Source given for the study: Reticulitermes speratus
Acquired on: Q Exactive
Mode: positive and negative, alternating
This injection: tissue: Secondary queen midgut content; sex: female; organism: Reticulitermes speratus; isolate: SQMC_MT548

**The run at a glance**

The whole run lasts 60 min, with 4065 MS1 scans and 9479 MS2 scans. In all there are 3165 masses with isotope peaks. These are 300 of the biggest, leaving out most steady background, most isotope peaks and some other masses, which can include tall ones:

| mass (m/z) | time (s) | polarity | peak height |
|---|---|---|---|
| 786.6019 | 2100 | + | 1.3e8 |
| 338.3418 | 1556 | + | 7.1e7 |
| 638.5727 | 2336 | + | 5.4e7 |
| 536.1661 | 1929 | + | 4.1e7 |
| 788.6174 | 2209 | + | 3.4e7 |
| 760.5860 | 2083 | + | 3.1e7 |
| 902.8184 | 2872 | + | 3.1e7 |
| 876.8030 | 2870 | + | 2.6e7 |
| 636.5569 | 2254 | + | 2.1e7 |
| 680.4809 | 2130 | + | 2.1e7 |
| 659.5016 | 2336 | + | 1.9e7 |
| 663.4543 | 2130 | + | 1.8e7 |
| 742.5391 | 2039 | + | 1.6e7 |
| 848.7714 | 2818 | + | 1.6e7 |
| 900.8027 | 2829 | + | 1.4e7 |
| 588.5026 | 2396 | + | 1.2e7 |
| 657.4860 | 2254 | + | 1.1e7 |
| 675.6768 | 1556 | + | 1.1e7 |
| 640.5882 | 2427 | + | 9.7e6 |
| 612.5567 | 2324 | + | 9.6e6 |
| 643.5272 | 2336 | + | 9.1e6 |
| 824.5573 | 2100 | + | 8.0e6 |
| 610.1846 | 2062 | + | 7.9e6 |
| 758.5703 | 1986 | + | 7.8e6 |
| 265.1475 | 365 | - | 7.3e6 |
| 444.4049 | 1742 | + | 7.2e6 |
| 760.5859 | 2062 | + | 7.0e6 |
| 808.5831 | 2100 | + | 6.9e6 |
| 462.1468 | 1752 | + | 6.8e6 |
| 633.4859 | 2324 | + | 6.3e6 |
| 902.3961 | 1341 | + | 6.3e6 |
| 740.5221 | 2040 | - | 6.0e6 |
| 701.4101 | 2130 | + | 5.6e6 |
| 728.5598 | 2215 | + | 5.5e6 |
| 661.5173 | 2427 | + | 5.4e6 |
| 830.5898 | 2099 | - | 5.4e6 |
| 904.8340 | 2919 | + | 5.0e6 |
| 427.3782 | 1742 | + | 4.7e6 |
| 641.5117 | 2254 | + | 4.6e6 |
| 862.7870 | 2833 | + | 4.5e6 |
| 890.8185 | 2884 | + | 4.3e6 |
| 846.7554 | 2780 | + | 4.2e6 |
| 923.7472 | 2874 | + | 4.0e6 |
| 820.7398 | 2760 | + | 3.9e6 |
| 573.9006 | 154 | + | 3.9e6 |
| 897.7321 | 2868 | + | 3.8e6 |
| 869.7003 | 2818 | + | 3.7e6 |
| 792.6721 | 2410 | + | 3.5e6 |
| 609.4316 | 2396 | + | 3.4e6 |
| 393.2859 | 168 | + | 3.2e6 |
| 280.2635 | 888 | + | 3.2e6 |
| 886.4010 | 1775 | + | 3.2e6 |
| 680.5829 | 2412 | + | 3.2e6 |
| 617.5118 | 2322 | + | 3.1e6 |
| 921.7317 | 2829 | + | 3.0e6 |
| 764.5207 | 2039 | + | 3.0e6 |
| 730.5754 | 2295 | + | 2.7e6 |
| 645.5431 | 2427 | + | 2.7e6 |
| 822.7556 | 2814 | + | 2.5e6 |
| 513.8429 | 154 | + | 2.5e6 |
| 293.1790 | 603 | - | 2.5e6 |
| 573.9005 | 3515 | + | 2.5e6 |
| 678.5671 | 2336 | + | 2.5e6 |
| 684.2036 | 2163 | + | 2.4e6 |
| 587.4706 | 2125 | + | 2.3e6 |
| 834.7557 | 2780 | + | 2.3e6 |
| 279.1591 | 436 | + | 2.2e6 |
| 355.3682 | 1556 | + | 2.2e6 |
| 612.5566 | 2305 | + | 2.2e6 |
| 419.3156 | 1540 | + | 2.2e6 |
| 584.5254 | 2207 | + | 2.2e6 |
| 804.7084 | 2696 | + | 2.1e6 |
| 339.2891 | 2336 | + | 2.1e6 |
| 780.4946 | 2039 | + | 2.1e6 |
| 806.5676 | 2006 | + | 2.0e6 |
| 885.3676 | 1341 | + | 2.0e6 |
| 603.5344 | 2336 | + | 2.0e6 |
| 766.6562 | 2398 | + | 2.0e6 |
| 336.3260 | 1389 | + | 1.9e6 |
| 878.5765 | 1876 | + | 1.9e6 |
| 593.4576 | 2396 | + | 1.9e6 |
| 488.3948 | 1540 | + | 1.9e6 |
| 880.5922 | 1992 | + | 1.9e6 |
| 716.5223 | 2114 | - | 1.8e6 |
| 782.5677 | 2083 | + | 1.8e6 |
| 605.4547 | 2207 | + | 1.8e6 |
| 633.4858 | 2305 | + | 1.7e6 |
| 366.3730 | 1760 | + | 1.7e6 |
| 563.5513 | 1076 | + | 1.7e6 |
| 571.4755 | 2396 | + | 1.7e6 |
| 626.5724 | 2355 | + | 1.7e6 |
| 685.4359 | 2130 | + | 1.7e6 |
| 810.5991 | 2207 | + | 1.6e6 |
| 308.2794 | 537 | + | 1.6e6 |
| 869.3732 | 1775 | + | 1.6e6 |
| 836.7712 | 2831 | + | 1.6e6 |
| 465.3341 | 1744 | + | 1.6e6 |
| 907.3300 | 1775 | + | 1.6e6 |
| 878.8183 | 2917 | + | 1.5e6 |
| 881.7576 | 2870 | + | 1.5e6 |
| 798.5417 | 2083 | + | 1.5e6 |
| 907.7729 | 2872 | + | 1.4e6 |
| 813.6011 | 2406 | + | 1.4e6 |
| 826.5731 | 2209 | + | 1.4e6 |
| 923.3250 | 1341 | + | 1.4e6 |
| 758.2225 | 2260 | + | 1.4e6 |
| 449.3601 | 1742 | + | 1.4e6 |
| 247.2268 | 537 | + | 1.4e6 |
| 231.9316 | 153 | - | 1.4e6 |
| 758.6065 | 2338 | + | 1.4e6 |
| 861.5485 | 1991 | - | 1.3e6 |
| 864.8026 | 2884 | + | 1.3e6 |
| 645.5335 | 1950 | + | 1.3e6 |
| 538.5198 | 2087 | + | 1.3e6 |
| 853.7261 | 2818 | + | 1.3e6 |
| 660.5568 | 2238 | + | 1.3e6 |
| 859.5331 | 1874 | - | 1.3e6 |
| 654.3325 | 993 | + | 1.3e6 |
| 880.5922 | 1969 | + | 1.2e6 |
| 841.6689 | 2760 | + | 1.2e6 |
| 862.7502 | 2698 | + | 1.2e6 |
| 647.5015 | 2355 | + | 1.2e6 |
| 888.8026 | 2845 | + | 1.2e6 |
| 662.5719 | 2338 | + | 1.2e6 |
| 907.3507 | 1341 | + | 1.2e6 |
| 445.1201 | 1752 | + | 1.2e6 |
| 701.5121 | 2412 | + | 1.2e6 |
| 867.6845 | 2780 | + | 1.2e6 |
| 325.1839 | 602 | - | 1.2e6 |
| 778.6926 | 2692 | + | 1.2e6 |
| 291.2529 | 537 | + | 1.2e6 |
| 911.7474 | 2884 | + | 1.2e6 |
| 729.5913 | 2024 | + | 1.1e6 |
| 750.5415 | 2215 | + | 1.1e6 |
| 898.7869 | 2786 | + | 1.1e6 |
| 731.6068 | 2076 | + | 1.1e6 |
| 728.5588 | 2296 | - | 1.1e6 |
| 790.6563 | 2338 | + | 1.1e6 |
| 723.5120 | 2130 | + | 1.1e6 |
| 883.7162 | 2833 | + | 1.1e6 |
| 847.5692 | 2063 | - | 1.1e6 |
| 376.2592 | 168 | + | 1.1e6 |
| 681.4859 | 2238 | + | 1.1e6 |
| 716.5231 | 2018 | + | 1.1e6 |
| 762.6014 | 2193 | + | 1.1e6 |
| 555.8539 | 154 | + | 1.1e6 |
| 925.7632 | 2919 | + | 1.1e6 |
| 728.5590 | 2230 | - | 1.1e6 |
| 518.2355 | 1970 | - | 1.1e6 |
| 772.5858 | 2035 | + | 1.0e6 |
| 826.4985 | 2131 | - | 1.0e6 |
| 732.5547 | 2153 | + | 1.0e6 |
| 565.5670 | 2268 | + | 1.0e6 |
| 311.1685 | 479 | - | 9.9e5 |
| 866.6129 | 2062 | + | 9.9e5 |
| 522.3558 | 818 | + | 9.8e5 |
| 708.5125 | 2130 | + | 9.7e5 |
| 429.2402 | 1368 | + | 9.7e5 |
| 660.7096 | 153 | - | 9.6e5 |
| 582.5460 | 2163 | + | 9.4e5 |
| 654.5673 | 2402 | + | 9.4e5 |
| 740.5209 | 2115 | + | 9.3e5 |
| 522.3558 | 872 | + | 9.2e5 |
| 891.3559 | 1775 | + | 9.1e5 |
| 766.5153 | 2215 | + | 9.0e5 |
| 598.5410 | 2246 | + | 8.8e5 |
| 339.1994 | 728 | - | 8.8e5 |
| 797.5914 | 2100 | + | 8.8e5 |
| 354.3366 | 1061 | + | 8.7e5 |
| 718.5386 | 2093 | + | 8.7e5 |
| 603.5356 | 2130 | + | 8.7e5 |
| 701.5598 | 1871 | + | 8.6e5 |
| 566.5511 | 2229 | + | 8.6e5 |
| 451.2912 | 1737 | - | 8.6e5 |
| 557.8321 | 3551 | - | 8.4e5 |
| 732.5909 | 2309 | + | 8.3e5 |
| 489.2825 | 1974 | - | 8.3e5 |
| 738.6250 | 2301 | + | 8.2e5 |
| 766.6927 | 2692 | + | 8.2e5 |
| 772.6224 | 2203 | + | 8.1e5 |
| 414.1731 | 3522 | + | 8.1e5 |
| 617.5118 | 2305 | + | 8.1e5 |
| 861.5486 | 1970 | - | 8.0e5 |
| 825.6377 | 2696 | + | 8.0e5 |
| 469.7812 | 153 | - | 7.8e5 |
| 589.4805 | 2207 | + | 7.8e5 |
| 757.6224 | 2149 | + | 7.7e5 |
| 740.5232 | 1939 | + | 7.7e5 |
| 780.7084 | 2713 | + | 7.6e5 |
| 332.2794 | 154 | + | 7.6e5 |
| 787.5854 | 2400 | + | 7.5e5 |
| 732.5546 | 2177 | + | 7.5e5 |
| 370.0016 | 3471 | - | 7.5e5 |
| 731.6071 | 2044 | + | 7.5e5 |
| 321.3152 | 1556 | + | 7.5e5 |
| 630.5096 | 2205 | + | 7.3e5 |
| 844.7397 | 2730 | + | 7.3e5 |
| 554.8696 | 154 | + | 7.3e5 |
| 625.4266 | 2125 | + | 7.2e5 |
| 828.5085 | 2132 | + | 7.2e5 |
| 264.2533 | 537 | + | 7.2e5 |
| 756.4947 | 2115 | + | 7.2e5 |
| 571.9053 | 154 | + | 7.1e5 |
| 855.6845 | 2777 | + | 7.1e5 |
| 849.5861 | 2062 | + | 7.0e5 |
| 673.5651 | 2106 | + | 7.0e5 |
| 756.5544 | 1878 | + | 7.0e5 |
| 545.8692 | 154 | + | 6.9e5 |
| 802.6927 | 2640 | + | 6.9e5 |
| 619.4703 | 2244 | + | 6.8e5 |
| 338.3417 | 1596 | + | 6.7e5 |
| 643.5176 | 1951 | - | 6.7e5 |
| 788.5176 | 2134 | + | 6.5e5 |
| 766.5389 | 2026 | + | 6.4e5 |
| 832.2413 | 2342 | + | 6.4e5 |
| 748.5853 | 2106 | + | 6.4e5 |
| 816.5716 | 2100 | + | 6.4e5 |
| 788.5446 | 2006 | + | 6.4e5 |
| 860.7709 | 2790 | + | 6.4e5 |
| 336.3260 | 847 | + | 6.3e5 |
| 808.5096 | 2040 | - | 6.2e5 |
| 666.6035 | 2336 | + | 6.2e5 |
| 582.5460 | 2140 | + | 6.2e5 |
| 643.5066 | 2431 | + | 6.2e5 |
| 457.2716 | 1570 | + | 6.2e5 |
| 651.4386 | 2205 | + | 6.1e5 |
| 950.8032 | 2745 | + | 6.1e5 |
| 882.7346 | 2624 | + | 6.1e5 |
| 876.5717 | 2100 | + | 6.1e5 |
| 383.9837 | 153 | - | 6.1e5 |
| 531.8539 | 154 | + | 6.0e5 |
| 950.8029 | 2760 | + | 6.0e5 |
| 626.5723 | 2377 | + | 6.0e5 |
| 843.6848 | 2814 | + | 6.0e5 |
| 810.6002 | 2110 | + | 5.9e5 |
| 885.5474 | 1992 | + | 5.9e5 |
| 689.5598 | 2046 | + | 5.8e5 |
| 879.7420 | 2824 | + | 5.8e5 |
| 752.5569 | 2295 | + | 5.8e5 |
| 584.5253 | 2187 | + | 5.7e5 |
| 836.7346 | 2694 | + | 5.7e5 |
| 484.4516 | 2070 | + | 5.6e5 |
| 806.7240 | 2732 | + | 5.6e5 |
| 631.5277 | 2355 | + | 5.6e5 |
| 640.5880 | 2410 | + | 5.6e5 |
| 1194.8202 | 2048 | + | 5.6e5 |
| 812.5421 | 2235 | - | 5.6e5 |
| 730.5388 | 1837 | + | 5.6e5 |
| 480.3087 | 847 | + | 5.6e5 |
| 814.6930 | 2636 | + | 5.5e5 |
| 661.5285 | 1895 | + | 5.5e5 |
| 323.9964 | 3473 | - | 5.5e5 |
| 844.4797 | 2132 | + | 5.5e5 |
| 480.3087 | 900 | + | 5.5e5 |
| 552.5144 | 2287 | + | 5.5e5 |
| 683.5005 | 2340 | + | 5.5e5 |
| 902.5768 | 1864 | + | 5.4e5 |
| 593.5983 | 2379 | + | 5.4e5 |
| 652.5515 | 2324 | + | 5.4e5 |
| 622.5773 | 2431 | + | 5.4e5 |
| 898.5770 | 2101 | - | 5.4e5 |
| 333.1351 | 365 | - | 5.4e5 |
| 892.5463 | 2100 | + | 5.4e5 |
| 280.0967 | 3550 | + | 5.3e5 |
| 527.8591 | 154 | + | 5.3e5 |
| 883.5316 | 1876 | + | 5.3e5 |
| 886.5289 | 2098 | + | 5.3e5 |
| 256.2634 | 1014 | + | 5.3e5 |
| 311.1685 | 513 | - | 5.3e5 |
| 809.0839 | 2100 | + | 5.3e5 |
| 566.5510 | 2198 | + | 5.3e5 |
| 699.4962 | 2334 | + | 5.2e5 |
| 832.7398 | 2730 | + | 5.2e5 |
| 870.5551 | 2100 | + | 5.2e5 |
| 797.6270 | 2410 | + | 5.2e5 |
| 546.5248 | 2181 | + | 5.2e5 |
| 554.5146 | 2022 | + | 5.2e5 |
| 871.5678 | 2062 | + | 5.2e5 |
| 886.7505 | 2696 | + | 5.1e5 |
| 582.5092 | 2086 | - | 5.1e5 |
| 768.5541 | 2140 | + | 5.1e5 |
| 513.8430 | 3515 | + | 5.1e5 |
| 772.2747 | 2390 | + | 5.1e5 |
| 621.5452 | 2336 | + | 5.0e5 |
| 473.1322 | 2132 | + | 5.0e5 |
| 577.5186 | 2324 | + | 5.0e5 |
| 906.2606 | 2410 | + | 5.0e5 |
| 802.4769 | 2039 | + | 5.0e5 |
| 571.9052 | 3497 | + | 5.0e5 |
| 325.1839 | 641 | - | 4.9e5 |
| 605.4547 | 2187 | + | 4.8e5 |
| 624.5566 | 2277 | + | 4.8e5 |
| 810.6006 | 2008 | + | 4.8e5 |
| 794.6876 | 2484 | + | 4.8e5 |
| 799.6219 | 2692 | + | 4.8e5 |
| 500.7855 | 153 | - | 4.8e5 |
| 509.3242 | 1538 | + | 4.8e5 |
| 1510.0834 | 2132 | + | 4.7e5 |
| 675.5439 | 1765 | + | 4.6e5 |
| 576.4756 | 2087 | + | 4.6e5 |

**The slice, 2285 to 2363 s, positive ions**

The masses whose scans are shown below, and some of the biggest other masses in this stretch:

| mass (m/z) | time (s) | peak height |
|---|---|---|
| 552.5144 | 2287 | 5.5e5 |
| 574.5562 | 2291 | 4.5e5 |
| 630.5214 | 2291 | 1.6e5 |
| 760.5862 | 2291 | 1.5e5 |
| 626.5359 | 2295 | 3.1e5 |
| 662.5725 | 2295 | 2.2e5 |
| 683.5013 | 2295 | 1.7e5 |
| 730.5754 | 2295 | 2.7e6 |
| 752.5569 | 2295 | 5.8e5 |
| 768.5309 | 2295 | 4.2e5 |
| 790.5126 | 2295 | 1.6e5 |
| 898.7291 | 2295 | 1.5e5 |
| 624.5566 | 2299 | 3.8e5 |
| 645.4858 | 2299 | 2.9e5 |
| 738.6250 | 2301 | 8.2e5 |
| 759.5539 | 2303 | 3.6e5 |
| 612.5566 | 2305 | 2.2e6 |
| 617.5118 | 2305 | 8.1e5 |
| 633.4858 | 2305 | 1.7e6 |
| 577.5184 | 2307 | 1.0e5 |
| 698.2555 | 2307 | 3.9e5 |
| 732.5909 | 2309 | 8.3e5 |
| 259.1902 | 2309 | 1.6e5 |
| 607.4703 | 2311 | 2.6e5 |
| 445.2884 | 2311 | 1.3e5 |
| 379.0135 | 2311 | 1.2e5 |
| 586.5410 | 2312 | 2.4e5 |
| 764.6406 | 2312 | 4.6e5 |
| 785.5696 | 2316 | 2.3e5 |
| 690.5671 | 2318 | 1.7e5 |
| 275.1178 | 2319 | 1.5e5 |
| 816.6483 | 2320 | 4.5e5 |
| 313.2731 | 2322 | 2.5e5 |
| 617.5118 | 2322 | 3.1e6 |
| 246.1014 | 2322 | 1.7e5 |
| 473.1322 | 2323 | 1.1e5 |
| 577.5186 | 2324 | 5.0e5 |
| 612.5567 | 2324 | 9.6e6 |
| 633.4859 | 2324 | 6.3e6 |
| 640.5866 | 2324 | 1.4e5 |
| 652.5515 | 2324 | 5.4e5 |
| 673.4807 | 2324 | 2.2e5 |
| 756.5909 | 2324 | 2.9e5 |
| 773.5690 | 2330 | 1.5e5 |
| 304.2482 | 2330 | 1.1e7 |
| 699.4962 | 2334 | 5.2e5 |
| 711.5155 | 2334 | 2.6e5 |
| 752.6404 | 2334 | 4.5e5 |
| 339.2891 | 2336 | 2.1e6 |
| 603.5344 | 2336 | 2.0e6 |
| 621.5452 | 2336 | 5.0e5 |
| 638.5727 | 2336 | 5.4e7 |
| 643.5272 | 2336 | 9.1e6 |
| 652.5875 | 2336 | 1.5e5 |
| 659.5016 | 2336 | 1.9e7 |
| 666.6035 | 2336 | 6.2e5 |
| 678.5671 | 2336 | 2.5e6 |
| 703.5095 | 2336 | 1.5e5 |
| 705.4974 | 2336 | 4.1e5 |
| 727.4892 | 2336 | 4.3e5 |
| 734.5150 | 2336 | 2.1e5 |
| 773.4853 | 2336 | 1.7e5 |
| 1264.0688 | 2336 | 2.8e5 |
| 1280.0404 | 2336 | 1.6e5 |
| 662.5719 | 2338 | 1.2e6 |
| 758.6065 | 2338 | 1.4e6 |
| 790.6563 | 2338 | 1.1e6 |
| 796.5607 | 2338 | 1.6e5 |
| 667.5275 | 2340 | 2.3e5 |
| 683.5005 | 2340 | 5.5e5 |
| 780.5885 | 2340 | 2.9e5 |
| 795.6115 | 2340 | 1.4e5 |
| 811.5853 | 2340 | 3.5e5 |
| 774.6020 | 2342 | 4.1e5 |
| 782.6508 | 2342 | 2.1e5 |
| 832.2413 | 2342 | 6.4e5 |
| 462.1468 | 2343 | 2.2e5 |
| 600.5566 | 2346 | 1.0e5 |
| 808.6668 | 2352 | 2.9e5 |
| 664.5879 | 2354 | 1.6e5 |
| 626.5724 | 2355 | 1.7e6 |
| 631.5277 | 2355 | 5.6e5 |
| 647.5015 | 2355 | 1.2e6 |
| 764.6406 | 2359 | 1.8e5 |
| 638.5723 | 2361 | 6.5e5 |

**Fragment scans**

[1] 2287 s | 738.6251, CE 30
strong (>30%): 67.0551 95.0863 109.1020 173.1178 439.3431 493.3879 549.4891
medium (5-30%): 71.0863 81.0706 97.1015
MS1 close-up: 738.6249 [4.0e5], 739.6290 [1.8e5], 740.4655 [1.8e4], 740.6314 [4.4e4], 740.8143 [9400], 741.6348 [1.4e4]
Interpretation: Tentative composition C44H84NO7+.
Peaks:
m/z 67.0551 C5H7+
m/z 71.0863 C5H11+
m/z 81.0706 C6H9+
m/z 95.0863 C7H11+
m/z 97.1015 C7H13+
m/z 109.1020 C8H13+
m/z 173.1178 C9H17O3+
m/z 439.3431 C26H47O5+
m/z 549.4891 C35H65O4+

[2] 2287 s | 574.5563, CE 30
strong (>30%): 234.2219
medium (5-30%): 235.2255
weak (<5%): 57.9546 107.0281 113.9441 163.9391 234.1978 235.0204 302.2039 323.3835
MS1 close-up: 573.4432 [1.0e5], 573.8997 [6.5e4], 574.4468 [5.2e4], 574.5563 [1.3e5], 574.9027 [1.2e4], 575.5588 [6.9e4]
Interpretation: Tentative formulas, best first: C38H72NO2+, score 0.74.

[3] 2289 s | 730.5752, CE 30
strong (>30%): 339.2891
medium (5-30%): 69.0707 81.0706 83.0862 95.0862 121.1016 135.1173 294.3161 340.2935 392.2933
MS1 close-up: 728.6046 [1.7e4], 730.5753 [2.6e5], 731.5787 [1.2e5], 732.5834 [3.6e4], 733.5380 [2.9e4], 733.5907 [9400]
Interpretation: Composition C41H81NO7P+; not identified further. Likely class: Glycerophospholipids.
Peaks:
m/z 69.0707 C5H9+
m/z 81.0706 C6H9+
m/z 83.0862 C6H11+
m/z 95.0862 C7H11+
m/z 121.1016 C9H13+
m/z 135.1173 C10H15+
m/z 294.3161 C20H40N+
m/z 392.2933 C20H43NO4P+

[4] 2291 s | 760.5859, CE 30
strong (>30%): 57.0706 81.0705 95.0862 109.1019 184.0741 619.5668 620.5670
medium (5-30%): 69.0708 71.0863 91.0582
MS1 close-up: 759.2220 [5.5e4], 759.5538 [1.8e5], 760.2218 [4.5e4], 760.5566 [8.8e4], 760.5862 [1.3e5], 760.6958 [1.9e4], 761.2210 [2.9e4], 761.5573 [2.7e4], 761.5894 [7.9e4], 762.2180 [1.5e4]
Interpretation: Composition C42H83NO8P+; not identified further. Likely class: Glycerophospholipids.
Peaks:
m/z 57.0706 C4H9+
m/z 69.0708 C5H9+
m/z 71.0863 C5H11+
m/z 81.0705 C6H9+
m/z 95.0862 C7H11+
m/z 109.1019 C8H13+
m/z 184.0741 C5H15NO4P+
m/z 619.5668 C40H75O4+

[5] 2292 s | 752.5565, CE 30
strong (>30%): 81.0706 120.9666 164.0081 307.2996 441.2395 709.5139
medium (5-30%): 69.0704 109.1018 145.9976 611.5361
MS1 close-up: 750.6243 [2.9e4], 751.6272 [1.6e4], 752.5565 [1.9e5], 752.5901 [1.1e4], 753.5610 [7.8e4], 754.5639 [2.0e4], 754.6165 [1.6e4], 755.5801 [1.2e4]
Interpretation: Comes out with scan 3, and the two masses fit one molecule, C41H80NO7P, as [M+H]+ there and [M+Na]+ here. So this ion is probably C41H80NNaO7P+.
Peaks:
m/z 69.0704 C5H9+
m/z 81.0706 C6H9+
m/z 109.1018 C8H13+
m/z 145.9976 C2H6NNaO3P+
m/z 164.0081 C2H8NNaO4P+
m/z 307.2996 C21H39O+
m/z 441.2395 C21H39NaO6P+

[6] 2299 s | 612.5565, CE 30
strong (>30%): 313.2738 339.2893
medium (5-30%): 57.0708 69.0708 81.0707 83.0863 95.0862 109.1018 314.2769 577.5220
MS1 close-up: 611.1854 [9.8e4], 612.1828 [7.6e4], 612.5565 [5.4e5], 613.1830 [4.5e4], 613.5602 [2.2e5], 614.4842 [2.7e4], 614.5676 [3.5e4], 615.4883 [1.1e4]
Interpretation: Fragments are those of a diacylglycerol. Mass fits DG 16:0_18:1, C37H70O5, as [M+NH4]+. Double-bond positions are not determined.
Peaks:
m/z 57.0708 C4H9+
m/z 69.0708 C5H9+
m/z 81.0707 C6H9+
m/z 83.0863 C6H11+
m/z 95.0862 C7H11+
m/z 109.1018 C8H13+
m/z 313.2738 C19H37O3+
m/z 339.2893 C21H39O3+
m/z 577.5220 C37H69O4+

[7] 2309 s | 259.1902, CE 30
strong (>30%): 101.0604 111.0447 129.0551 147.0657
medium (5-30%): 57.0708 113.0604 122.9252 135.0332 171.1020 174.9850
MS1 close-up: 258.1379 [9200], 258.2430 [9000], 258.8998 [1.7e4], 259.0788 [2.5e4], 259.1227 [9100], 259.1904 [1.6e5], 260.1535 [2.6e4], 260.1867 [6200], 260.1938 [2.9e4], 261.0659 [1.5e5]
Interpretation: [M+H]+ of C14H26O4; best candidate, uncertain: dibutyladipate, CCCCOC(=O)CCCCC(=O)OCCCC. Likely class: Fatty Acyls.
Peaks:
m/z 57.0708 C4H9+
m/z 101.0604 C5H9O2+
m/z 111.0447 C6H7O2+
m/z 113.0604 C6H9O2+
m/z 129.0551 C6H9O3+
m/z 147.0657 C6H11O4+
m/z 171.1020 C9H15O3+
Candidates for C14H26O4 [M+H]+, with the chance of each:
dibutyladipate, CCCCOC(=O)CCCCC(=O)OCCCC (0.54)
Diisobutyl adipate, CC(C)COC(=O)CCCCC(=O)OCC(C)C (0.19)
other (0.27)

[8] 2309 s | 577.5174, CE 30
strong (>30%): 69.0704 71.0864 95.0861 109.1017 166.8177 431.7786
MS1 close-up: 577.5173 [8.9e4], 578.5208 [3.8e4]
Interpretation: Appears at about the same time as scan 6, and together they fit one molecule, C37H70O5, as [M+NH4]+ there and [M+H-H2O]+ here. That would make the ion C37H69O4+.
Peaks:
m/z 69.0704 C5H9+
m/z 71.0864 C5H11+
m/z 95.0861 C7H11+
m/z 109.1017 C8H13+

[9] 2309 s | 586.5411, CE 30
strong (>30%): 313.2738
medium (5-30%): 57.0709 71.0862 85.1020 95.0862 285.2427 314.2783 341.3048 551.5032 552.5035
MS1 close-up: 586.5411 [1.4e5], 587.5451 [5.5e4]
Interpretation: The fragments point to diacylglycerol: DG 16:0_16:0, C35H68O5, [M+NH4]+. The spectrum gives chain length, not branching or attachment site.
Peaks:
m/z 57.0709 C4H9+
m/z 71.0862 C5H11+
m/z 85.1020 C6H13+
m/z 95.0862 C7H11+
m/z 285.2427 C17H33O3+
m/z 313.2738 C19H37O3+

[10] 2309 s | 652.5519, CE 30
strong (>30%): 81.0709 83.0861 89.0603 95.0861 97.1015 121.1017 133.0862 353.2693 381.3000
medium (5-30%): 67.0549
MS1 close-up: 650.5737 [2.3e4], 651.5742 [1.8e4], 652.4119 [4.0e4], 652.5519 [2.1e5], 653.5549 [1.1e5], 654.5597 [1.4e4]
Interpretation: Tentative composition C39H74NO6+.
Peaks:
m/z 67.0549 C5H7+
m/z 81.0709 C6H9+
m/z 83.0861 C6H11+
m/z 95.0861 C7H11+
m/z 97.1015 C7H13+
m/z 121.1017 C9H13+
m/z 353.2693 C21H37O4+
m/z 381.3000 C23H41O4+

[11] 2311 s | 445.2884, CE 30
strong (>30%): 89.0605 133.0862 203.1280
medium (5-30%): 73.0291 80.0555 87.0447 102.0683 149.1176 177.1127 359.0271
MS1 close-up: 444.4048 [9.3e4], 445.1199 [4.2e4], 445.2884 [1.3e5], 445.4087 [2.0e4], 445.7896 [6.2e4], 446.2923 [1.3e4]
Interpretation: Unknown.

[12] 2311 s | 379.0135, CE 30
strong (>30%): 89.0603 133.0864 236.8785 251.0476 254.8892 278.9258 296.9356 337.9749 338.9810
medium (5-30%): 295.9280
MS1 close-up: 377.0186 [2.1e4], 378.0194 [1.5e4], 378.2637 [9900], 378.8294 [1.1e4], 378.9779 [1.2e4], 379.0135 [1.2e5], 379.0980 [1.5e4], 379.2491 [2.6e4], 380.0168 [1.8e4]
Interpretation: Likely inorganic or metal-containing ion.

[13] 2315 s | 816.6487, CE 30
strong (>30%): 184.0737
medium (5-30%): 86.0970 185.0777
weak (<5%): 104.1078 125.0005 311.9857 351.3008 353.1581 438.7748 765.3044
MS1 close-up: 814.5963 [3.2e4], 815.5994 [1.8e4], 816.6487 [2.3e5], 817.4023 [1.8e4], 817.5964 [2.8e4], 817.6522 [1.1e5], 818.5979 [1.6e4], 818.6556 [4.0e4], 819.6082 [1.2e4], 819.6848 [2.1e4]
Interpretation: phosphatidylcholine; PC 38:1; C46H90NO8P; [M+H]+. Sum composition; the individual chains are not resolved.
Peaks:
m/z 86.0970 C5H12N+
m/z 184.0737 C5H15NO4P+

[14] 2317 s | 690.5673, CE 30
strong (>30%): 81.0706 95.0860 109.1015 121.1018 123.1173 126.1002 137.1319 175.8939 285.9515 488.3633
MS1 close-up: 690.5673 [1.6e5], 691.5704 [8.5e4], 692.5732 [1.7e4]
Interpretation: Tentative composition C42H76NO6+.
Peaks:
m/z 81.0706 C6H9+
m/z 95.0860 C7H11+
m/z 109.1015 C8H13+
m/z 121.1018 C9H13+
m/z 123.1173 C9H15+
m/z 137.1319 C10H17+

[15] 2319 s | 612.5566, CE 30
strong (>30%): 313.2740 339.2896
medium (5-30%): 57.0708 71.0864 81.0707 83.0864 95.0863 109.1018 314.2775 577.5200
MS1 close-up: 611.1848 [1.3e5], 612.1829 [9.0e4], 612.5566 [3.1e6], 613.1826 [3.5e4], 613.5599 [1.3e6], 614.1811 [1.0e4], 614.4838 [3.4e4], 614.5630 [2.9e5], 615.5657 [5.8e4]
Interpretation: diacylglycerol; DG 16:0_18:1; C37H70O5; [M+NH4]+.
Peaks:
m/z 57.0708 C4H9+
m/z 71.0864 C5H11+
m/z 81.0707 C6H9+
m/z 83.0864 C6H11+
m/z 95.0863 C7H11+
m/z 109.1018 C8H13+
m/z 313.2740 C19H37O3+
m/z 339.2896 C21H39O3+
m/z 577.5200 C37H69O4+

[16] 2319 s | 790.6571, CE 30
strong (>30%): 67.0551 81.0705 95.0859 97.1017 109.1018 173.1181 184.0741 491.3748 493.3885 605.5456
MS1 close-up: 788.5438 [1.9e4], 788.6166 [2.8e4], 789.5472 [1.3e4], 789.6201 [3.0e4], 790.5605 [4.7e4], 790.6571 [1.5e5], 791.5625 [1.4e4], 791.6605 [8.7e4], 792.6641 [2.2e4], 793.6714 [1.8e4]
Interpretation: No confident match or formula.

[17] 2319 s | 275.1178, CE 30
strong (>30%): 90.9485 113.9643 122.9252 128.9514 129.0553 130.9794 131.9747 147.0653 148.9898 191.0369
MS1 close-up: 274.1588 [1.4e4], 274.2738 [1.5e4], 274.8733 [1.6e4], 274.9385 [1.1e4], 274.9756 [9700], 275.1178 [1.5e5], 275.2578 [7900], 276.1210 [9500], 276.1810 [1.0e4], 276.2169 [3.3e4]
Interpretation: Likely iron adduct ion: FeC11H25NO3+.

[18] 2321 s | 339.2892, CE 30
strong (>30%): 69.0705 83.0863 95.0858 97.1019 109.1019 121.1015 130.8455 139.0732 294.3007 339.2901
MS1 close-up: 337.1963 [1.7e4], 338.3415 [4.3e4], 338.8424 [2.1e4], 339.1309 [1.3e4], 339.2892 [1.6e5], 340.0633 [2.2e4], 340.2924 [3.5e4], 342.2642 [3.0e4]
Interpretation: Composition C21H39O3+; not identified further.
Peaks:
m/z 69.0705 C5H9+
m/z 83.0863 C6H11+
m/z 95.0858 C7H11+
m/z 97.1019 C7H13+
m/z 109.1019 C8H13+
m/z 121.1015 C9H13+
m/z 339.2901 precursor

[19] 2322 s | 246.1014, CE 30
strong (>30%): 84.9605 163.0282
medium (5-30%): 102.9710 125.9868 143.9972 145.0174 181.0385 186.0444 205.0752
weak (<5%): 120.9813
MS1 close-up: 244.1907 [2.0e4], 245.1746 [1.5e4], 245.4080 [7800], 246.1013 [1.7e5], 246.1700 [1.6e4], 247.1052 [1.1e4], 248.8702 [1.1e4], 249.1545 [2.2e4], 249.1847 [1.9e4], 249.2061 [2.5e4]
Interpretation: Likely calcium adduct ion: CaC9H20NO4+.

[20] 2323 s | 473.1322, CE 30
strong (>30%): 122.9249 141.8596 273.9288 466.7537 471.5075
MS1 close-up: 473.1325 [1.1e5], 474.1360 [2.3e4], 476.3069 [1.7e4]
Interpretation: Composition C21H26KN2O8+; not identified further. This ion alone may not settle the call. Much of the strong signal is not assigned to this ion.

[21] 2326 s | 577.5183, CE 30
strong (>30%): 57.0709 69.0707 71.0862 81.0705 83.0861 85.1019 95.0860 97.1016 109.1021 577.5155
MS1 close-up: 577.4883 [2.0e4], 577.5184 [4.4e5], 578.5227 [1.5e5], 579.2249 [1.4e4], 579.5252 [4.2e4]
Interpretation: Elutes with scan 15, and together they fit one molecule, C37H70O5, as [M+NH4]+ there and [M+H-H2O]+ here. So this ion is probably C37H69O4+.
Peaks:
m/z 57.0709 C4H9+
m/z 69.0707 C5H9+
m/z 71.0862 C5H11+
m/z 81.0705 C6H9+
m/z 83.0861 C6H11+
m/z 85.1019 C6H13+
m/z 95.0860 C7H11+
m/z 97.1016 C7H13+
m/z 109.1021 C8H13+
m/z 577.5155 precursor

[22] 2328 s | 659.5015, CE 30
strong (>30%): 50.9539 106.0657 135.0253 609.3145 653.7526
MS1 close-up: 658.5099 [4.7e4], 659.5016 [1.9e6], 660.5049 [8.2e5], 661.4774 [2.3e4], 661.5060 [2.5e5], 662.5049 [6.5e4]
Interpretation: Composition C39H72KO5+; not identified further. This ion alone may not settle the call. Much of the strong signal is not assigned to this ion.

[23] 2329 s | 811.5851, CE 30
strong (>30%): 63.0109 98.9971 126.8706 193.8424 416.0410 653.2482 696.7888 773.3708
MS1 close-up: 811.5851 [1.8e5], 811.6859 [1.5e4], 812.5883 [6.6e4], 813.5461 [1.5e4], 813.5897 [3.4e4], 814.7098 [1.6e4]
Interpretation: Composition C48H84KO7+; not identified further. This ion alone may not settle the call. Much of the strong signal is not assigned to this ion.

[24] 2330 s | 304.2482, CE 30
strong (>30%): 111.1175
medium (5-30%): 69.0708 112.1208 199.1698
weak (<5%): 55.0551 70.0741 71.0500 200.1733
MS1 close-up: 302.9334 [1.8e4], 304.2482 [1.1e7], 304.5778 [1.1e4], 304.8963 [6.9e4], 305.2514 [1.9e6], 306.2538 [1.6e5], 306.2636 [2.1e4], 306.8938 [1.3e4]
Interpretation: Likely 2,2,4-Trimethyl-1,3-pentadienol diisobutyrate, CC(C)C(=O)OCC(C)(C)C(OC(=O)C(C)C)C(C)C (C16H30O4, [M+NH4]+). Likely class: Carboxylic acids and derivatives.
Peaks:
m/z 69.0708 C5H9+
m/z 111.1175 C8H15+
m/z 199.1698 C12H23O2+
Candidates for C16H30O4 [M+NH4]+, with the chance of each:
2,2,4-Trimethyl-1,3-pentadienol diisobutyrate, CC(C)C(=O)OCC(C)(C)C(OC(=O)C(C)C)C(C)C (0.87)
(3-butanoyloxy-2,2,4-trimethylpentyl) butanoate, CCCC(=O)OCC(C)(C)C(OC(=O)CCC)C(C)C (0.04)
other (0.09)

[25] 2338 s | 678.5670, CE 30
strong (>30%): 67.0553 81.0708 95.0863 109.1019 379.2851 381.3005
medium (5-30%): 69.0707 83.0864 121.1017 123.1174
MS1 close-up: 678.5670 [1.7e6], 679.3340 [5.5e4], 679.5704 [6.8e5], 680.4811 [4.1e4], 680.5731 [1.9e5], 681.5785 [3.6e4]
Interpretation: Tentative composition C41H76NO6+.
Peaks:
m/z 67.0553 C5H7+
m/z 69.0707 C5H9+
m/z 81.0708 C6H9+
m/z 83.0864 C6H11+
m/z 95.0863 C7H11+
m/z 109.1019 C8H13+
m/z 121.1017 C9H13+
m/z 123.1174 C9H15+
m/z 379.2851 C23H39O4+
m/z 381.3005 C23H41O4+

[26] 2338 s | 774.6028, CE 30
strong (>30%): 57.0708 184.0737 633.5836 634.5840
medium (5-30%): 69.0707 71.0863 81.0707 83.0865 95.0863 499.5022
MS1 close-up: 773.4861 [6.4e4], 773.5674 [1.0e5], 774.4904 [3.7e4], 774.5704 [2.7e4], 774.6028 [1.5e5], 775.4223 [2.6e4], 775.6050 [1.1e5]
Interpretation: Composition C43H85NO8P+; not identified further. Likely class: Glycerophospholipids.
Peaks:
m/z 57.0708 C4H9+
m/z 69.0707 C5H9+
m/z 71.0863 C5H11+
m/z 81.0707 C6H9+
m/z 83.0865 C6H11+
m/z 95.0863 C7H11+
m/z 184.0737 C5H15NO4P+
m/z 633.5836 C41H77O4+

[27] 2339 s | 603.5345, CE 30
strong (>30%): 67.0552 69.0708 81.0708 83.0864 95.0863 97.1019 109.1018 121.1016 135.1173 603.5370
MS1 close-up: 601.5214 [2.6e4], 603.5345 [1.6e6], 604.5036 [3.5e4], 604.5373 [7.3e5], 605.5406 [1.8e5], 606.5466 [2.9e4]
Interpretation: Likely formula C39H72O5 ([M+H-H2O]+, ion C39H71O4+). Likely class: Glycerolipids.
Peaks:
m/z 67.0552 C5H7+
m/z 69.0708 C5H9+
m/z 81.0708 C6H9+
m/z 83.0864 C6H11+
m/z 95.0863 C7H11+
m/z 97.1019 C7H13+
m/z 109.1018 C8H13+
m/z 121.1016 C9H13+
m/z 135.1173 C10H15+
m/z 603.5370 precursor

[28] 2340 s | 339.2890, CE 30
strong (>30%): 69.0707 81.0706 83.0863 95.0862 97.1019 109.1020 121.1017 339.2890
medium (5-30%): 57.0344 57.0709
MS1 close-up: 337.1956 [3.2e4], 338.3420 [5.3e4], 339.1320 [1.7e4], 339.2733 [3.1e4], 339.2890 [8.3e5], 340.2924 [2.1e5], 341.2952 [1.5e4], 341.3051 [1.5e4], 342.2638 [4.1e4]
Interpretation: Composition C21H39O3+; not identified further. Likely class: Glycerolipids. May be an in-source fragment.
Peaks:
m/z 57.0344 C3H5O+
m/z 57.0709 C4H9+
m/z 69.0707 C5H9+
m/z 81.0706 C6H9+
m/z 83.0863 C6H11+
m/z 95.0862 C7H11+
m/z 97.1019 C7H13+
m/z 109.1020 C8H13+
m/z 121.1017 C9H13+
m/z 339.2890 precursor

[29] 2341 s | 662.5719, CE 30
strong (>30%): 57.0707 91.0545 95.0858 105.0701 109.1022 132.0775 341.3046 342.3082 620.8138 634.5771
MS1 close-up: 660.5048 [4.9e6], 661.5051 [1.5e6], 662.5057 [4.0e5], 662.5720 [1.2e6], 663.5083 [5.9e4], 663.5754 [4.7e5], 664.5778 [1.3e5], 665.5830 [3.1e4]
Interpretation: Tentative composition C41H76NO5+.
Peaks:
m/z 57.0707 C4H9+
m/z 91.0545 C7H7+
m/z 95.0858 C7H11+
m/z 105.0701 C8H9+
m/z 109.1022 C8H13+
m/z 634.5771 C40H76NO4+

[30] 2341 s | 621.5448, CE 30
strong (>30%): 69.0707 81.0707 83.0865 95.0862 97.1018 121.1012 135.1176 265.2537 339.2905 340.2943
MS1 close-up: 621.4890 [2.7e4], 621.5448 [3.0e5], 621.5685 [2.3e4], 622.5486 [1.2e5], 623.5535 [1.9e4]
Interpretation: This mass peaks at the same time as that of scan 22, and together they fit one molecule, C39H72O5, as [M+K]+ there and [M+H]+ here. The ion is then C39H73O5+.
Peaks:
m/z 69.0707 C5H9+
m/z 81.0707 C6H9+
m/z 83.0865 C6H11+
m/z 95.0862 C7H11+
m/z 97.1018 C7H13+
m/z 121.1012 C9H13+
m/z 135.1176 C10H15+
m/z 265.2537 C18H33O+
m/z 339.2905 C21H39O3+

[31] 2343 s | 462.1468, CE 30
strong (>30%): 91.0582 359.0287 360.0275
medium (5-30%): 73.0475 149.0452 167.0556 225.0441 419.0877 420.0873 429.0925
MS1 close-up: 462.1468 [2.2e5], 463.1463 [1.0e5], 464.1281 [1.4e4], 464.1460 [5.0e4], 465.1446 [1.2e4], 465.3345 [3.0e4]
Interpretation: Likely siloxane background ion.

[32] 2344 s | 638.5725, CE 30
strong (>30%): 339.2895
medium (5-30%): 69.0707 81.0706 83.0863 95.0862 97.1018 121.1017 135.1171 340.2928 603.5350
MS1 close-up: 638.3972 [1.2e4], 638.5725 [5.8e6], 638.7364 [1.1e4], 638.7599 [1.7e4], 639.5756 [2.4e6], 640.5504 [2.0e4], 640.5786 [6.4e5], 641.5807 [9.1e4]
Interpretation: Elutes with scan 27, and together they fit one molecule, C39H72O5, as [M+H-H2O]+ there and [M+NH4]+ here. The fragments point to diacylglycerol: DG 18:1_18:1, C39H72O5, [M+NH4]+. Double-bond positions are not determined.
Peaks:
m/z 69.0707 C5H9+
m/z 81.0706 C6H9+
m/z 83.0863 C6H11+
m/z 95.0862 C7H11+
m/z 97.1018 C7H13+
m/z 121.1017 C9H13+
m/z 135.1171 C10H15+
m/z 339.2895 C21H39O3+
m/z 603.5350 C39H71O4+

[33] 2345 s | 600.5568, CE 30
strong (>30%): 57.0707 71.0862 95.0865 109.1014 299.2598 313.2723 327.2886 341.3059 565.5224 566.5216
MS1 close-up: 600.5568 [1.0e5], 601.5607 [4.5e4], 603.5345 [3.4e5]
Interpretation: [M+NH4]+ of DG 33:0, C36H70O5 (rule-based lipid annotation). Sum composition; the individual chains are not resolved.
Peaks:
m/z 57.0707 C4H9+
m/z 71.0862 C5H11+
m/z 95.0865 C7H11+
m/z 109.1014 C8H13+
m/z 299.2598 C18H35O3+
m/z 341.3059 C21H41O3+

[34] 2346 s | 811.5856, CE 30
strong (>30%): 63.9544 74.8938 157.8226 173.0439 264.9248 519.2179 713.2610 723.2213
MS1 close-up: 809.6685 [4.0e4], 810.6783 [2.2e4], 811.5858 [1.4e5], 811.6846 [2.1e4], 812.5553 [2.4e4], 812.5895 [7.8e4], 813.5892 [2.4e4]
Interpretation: Composition C48H84KO7+; not identified further. This ion alone may not settle the call. Much of the strong signal is not assigned to this ion.

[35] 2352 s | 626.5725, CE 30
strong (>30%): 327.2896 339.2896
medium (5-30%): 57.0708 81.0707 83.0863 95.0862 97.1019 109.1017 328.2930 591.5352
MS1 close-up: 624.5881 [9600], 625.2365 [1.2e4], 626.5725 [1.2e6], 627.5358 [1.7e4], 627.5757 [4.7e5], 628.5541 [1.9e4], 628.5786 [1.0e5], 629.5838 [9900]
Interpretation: Lipid: DG 17:0_18:1 (C38H72O5, [M+NH4]+). Double-bond positions are not determined.
Peaks:
m/z 57.0708 C4H9+
m/z 81.0707 C6H9+
m/z 83.0863 C6H11+
m/z 95.0862 C7H11+
m/z 97.1019 C7H13+
m/z 109.1017 C8H13+
m/z 327.2896 C20H39O3+
m/z 339.2896 C21H39O3+
m/z 591.5352 C38H71O4+

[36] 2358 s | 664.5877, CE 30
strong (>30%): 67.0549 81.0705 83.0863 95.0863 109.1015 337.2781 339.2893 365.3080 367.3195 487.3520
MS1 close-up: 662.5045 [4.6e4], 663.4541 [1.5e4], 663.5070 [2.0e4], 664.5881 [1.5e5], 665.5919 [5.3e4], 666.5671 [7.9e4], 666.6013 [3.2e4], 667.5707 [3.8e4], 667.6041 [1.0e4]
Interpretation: Composition C41H78NO5+; not identified further. Likely class: Glycerolipids.
Peaks:
m/z 67.0549 C5H7+
m/z 81.0705 C6H9+
m/z 83.0863 C6H11+
m/z 95.0863 C7H11+
m/z 109.1015 C8H13+
m/z 337.2781 C24H35N+•
m/z 339.2893 C21H39O3+
m/z 365.3080 C26H39N+•

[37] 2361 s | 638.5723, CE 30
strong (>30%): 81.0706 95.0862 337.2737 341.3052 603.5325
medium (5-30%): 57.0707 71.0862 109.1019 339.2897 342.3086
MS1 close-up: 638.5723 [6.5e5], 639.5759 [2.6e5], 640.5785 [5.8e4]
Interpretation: Likely formula C39H72O5 ([M+NH4]+, ion C39H76NO5+). Likely class: Glycerolipids.
Peaks:
m/z 57.0707 C4H9+
m/z 71.0862 C5H11+
m/z 81.0706 C6H9+
m/z 95.0862 C7H11+
m/z 109.1019 C8H13+
m/z 337.2737 C21H37O3+
m/z 339.2897 C21H39O3+
m/z 341.3052 C21H41O3+

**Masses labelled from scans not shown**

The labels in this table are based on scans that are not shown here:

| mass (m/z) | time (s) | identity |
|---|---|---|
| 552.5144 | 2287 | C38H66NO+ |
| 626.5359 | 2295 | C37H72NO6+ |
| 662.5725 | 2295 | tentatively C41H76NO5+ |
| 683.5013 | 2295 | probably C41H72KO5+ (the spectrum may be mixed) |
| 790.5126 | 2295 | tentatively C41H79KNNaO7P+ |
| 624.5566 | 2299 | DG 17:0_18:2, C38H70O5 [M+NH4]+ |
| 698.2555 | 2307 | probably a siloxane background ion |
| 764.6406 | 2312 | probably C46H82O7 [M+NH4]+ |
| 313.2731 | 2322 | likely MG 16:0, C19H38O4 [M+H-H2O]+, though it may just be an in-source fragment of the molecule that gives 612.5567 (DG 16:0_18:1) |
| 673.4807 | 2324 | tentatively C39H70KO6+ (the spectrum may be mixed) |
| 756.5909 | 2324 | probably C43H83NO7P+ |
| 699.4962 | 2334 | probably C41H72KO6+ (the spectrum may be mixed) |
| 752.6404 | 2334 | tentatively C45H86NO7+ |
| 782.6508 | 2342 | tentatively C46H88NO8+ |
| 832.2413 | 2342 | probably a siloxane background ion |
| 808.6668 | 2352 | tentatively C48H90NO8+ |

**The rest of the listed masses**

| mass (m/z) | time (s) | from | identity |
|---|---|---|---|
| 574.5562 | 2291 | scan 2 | unassigned |
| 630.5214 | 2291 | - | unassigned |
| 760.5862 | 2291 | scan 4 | C42H83NO8P+ |
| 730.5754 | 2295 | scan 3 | C41H81NO7P+, which with 752.5569 and 768.5309 fits [M+H]+ of C41H80NO7P |
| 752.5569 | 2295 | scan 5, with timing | probably [M+Na]+ of the molecule that gives 730.5754 (C41H80NO7P) |
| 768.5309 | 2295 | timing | probably [M+K]+ of the molecule that gives 730.5754 (C41H80NO7P) |
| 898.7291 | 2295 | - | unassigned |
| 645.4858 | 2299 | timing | probably [M+K]+ of the molecule that gives 624.5566 (DG 17:0_18:2) |
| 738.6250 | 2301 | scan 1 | tentatively C44H84NO7+ |
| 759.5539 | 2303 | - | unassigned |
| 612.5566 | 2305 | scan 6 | DG 16:0_18:1, C37H70O5 [M+NH4]+ |
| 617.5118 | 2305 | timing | probably [M+Na]+ of the molecule that gives 612.5566 (DG 16:0_18:1) |
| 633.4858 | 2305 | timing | probably [M+K]+ of the molecule that gives 612.5566 (DG 16:0_18:1) |
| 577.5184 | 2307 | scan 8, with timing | probably [M+H-H2O]+ of the molecule that gives 612.5566 (DG 16:0_18:1) |
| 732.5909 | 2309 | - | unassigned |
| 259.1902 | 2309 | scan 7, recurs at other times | tentatively dibutyladipate, C14H26O4 [M+H]+, usually a lab contaminant (perhaps background, or a peak's tail) |
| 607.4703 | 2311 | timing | probably [M+K]+ of the molecule that gives 586.5410 (DG 16:0_16:0) |
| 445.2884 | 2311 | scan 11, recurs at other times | unassigned (perhaps background, or a peak's tail) |
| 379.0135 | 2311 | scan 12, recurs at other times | probably an inorganic or metal-containing ion (perhaps background, or a peak's tail) |
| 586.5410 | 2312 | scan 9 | DG 16:0_16:0, C35H68O5 [M+NH4]+ |
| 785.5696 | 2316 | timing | probably [M+K]+ of the molecule that gives 764.6406 (C46H82O7) |
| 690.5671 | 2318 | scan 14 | tentatively C42H76NO6+ |
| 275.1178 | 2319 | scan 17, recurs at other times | probably an iron adduct ion (perhaps background, or a peak's tail) |
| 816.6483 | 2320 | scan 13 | PC 38:1, C46H90NO8P [M+H]+ |
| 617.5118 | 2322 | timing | probably [M+Na]+ of the molecule that gives 612.5567 (DG 16:0_18:1) |
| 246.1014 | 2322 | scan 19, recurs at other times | probably a calcium adduct ion (perhaps background, or a peak's tail) |
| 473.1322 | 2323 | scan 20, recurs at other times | probably C21H26KN2O8+ (the spectrum may be mixed) (perhaps background, or a peak's tail) |
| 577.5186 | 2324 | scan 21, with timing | probably [M+H-H2O]+ of the molecule that gives 612.5567 (DG 16:0_18:1) |
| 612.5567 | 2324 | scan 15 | DG 16:0_18:1, C37H70O5 [M+NH4]+ |
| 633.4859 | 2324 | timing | probably [M+K]+ of the molecule that gives 612.5567 (DG 16:0_18:1) |
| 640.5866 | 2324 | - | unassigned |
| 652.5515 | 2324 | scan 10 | tentatively C39H74NO6+ |
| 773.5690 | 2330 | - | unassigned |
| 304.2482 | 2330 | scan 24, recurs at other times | likely 2,2,4-Trimethyl-1,3-pentadienol diisobutyrate, C16H30O4 [M+NH4]+, usually a lab contaminant (perhaps background, or a peak's tail) |
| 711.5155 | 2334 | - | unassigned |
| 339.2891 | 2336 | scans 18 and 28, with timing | C21H39O3+, probably an in-source fragment of the molecule that gives 638.5727 (DG 18:1_18:1) |
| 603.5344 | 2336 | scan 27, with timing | probably [M+H-H2O]+ of the molecule that gives 638.5727 (DG 18:1_18:1) |
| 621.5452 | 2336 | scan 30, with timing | probably [M+H]+ of the molecule that gives 638.5727 (DG 18:1_18:1) |
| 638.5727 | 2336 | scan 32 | DG 18:1_18:1, C39H72O5 [M+NH4]+ |
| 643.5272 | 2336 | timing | probably [M+Na]+ of the molecule that gives 638.5727 (DG 18:1_18:1) |
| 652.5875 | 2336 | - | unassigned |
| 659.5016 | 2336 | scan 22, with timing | probably [M+K]+ of the molecule that gives 638.5727 (DG 18:1_18:1) |
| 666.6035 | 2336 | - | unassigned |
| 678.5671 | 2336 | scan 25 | tentatively C41H76NO6+ |
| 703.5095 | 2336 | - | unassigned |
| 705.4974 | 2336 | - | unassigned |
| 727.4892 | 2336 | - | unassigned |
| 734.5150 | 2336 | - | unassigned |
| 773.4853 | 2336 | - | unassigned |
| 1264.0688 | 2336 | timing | probably [2M+Na]+ of the molecule that gives 638.5727 (DG 18:1_18:1) |
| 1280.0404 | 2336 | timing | probably [2M+K]+ of the molecule that gives 638.5727 (DG 18:1_18:1) |
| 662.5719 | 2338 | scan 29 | tentatively C41H76NO5+, which with 667.5275 and 683.5005 fits [M+NH4]+ of C41H72O5 |
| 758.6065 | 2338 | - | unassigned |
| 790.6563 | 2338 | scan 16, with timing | probably [M+NH4]+ of the molecule that gives 811.5853 (C48H84O7) |
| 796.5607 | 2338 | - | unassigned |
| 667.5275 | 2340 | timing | probably [M+Na]+ of the molecule that gives 662.5719 (tentatively C41H72O5) |
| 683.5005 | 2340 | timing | probably [M+K]+ of the molecule that gives 662.5719 (tentatively C41H72O5) |
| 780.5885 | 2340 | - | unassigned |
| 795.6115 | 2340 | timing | probably [M+Na]+ of the molecule that gives 811.5853 (C48H84O7) |
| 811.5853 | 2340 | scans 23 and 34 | probably C48H84KO7+ (the spectrum may be mixed), which with 795.6115 and 790.6563 fits [M+K]+ of C48H84O7 |
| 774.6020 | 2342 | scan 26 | C43H85NO8P+ |
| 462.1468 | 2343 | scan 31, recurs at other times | probably a siloxane background ion (perhaps background, or a peak's tail) |
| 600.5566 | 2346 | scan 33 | DG 33:0, C36H70O5 [M+NH4]+ |
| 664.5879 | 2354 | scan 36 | C41H78NO5+ |
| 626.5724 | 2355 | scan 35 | DG 17:0_18:1, C38H72O5 [M+NH4]+ |
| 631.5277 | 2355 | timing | probably [M+Na]+ of the molecule that gives 626.5724 (DG 17:0_18:1) |
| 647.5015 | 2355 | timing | probably [M+K]+ of the molecule that gives 626.5724 (DG 17:0_18:1) |
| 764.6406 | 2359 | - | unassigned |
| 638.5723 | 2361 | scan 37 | probably C39H72O5 [M+NH4]+ |

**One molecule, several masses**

- At 2295 s, 3 masses probably come from one molecule, C41H80NO7P: 730.5754 [M+H]+, 752.5569 [M+Na]+ and 768.5309 [M+K]+.
- At 2299 s, 2 masses probably come from one molecule, DG 17:0_18:2 (C38H70O5): 624.5566 [M+NH4]+ and 645.4858 [M+K]+.
- At 2305 s, 4 masses probably come from one molecule, DG 16:0_18:1 (C37H70O5): 612.5566 [M+NH4]+, 617.5118 [M+Na]+, 633.4858 [M+K]+ and 577.5184 [M+H-H2O]+.
- At 2312 s, 2 masses probably come from one molecule, DG 16:0_16:0 (C35H68O5): 586.5410 [M+NH4]+ and 607.4703 [M+K]+.
- At 2312 s, 2 masses probably come from one molecule, C46H82O7: 764.6406 [M+NH4]+ and 785.5696 [M+K]+.
- At 2324 s, 4 masses probably come from one molecule, DG 16:0_18:1 (C37H70O5): 612.5567 [M+NH4]+, 617.5118 [M+Na]+, 633.4859 [M+K]+ and 577.5186 [M+H-H2O]+.
- At 2336 s, 8 masses probably come from one molecule, DG 18:1_18:1 (C39H72O5): 638.5727 [M+NH4]+, 621.5452 [M+H]+, 643.5272 [M+Na]+, 659.5016 [M+K]+, 603.5344 [M+H-H2O]+, 1264.0688 [2M+Na]+, 1280.0404 [2M+K]+ and 339.2891 fragment.
- At 2338 s, 3 masses probably come from one molecule, C41H72O5: 662.5719 [M+NH4]+, 667.5275 [M+Na]+ and 683.5005 [M+K]+.
- At 2340 s, 3 masses probably come from one molecule, C48H84O7: 811.5853 [M+K]+, 795.6115 [M+Na]+ and 790.6563 [M+NH4]+.
- At 2355 s, 3 masses probably come from one molecule, DG 17:0_18:1 (C38H72O5): 626.5724 [M+NH4]+, 631.5277 [M+Na]+ and 647.5015 [M+K]+.